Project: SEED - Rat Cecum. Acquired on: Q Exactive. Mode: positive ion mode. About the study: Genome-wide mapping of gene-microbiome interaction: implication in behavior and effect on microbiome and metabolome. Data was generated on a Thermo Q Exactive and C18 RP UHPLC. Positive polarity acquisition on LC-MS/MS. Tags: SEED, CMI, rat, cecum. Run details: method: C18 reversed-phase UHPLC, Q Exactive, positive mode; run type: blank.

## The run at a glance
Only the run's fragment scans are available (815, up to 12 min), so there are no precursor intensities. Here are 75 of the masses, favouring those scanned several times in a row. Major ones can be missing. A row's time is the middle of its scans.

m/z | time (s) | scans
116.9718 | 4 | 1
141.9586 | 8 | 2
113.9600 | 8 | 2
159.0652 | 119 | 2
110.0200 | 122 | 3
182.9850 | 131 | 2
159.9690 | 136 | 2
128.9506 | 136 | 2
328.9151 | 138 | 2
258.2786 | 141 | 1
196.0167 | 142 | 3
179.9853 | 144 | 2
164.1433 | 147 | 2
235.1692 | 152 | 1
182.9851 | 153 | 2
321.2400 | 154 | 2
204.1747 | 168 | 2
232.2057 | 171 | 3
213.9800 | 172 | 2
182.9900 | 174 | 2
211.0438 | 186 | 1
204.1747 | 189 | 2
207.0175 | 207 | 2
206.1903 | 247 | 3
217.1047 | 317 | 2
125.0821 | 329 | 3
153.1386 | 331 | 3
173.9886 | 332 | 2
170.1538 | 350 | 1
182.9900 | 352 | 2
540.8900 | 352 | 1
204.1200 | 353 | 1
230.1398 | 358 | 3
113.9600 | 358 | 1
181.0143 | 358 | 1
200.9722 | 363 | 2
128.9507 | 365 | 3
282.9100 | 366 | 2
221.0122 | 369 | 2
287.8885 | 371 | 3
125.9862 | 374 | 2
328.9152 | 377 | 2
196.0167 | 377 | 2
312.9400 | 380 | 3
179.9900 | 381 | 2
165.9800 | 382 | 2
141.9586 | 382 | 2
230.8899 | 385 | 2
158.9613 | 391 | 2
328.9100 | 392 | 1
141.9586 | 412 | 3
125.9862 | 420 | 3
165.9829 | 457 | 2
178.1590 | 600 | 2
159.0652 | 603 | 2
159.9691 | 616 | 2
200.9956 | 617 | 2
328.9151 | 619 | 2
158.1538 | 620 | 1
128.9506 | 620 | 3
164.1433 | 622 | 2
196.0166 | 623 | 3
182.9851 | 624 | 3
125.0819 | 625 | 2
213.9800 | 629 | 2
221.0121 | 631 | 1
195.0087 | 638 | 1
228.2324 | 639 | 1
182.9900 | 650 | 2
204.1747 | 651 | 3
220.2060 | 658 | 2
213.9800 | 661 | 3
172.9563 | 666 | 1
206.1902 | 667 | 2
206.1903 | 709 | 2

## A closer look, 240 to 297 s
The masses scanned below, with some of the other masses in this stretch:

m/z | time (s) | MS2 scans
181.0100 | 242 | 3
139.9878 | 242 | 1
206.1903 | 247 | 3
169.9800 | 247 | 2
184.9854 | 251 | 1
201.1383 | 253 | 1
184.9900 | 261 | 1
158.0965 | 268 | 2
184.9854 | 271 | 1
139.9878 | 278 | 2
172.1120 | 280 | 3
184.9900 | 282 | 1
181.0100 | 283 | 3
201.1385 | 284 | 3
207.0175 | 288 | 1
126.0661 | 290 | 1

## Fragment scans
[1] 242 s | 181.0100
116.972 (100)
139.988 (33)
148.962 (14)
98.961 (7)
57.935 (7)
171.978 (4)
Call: Reads as inorganic or metal-containing ion.

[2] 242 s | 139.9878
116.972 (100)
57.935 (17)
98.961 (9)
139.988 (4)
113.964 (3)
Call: Reads as inorganic or metal-containing ion.

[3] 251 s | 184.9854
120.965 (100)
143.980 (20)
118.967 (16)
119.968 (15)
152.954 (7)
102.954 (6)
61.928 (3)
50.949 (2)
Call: Reads as inorganic or metal-containing ion.

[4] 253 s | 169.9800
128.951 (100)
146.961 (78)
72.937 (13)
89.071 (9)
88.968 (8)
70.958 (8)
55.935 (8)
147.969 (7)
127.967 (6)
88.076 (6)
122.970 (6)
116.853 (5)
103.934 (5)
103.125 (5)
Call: Reads as inorganic or metal-containing ion.

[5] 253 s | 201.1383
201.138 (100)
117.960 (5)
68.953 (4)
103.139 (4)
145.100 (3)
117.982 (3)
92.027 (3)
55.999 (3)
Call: Ion formula probably C13H17N2+. Another ion of the same compound would help confirm this.

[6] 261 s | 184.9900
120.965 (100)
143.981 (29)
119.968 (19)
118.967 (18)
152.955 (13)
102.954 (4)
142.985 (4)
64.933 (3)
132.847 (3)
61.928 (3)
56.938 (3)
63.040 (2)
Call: Reads as inorganic or metal-containing ion.

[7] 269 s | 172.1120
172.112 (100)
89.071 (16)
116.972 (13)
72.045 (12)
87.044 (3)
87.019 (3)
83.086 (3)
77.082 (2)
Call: Formula: undetermined. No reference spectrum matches.

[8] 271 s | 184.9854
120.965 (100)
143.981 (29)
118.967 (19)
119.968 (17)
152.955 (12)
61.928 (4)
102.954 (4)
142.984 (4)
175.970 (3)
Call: Reads as inorganic or metal-containing ion.

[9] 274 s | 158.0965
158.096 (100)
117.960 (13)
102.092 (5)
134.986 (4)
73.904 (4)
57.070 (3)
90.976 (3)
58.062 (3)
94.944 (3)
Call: Reads as inorganic or metal-containing ion. A better scan would help confirm this.

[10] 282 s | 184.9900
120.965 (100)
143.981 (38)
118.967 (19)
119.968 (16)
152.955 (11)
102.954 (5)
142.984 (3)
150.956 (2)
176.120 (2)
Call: Reads as inorganic or metal-containing ion.

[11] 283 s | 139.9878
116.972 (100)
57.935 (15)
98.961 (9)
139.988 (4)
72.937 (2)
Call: Reads as inorganic or metal-containing ion.

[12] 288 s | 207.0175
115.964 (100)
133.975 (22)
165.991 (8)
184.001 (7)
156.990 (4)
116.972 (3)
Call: Reads as inorganic or metal-containing ion.

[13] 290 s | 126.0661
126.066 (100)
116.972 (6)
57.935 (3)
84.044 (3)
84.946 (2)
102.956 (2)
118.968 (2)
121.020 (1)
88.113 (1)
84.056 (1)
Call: Ion formula probably C5H8N3O+.

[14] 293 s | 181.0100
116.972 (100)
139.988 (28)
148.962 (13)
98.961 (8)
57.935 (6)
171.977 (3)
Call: Reads as inorganic or metal-containing ion.

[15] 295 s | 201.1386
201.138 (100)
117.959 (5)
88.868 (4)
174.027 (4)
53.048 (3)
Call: Ion formula probably C13H17N2+. A better scan would help confirm this.

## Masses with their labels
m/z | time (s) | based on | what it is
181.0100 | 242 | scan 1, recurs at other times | probably an inorganic or metal-containing ion (perhaps background, or a peak's tail)
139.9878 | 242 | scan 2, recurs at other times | probably an inorganic or metal-containing ion (perhaps background, or a peak's tail)
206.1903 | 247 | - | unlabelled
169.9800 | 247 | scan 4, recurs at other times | probably an inorganic or metal-containing ion (perhaps background, or a peak's tail)
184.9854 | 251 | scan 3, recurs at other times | probably an inorganic or metal-containing ion (perhaps background, or a peak's tail)
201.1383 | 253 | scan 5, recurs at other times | tentatively C13H17N2+ (perhaps background, or a peak's tail)
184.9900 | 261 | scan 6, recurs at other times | probably an inorganic or metal-containing ion (perhaps background, or a peak's tail)
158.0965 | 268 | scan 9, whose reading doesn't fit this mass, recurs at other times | unlabelled (perhaps background, or a peak's tail)
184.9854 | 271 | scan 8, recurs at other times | probably an inorganic or metal-containing ion (perhaps background, or a peak's tail)
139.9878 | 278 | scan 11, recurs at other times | probably an inorganic or metal-containing ion (perhaps background, or a peak's tail)
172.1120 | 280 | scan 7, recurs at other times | unlabelled (perhaps background, or a peak's tail)
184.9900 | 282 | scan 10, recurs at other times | probably an inorganic or metal-containing ion (perhaps background, or a peak's tail)
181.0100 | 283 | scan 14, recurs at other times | probably an inorganic or metal-containing ion (perhaps background, or a peak's tail)
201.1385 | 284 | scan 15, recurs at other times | tentatively C13H17N2+ (perhaps background, or a peak's tail)
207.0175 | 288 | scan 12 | probably an inorganic or metal-containing ion
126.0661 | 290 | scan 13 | tentatively C5H8N3O+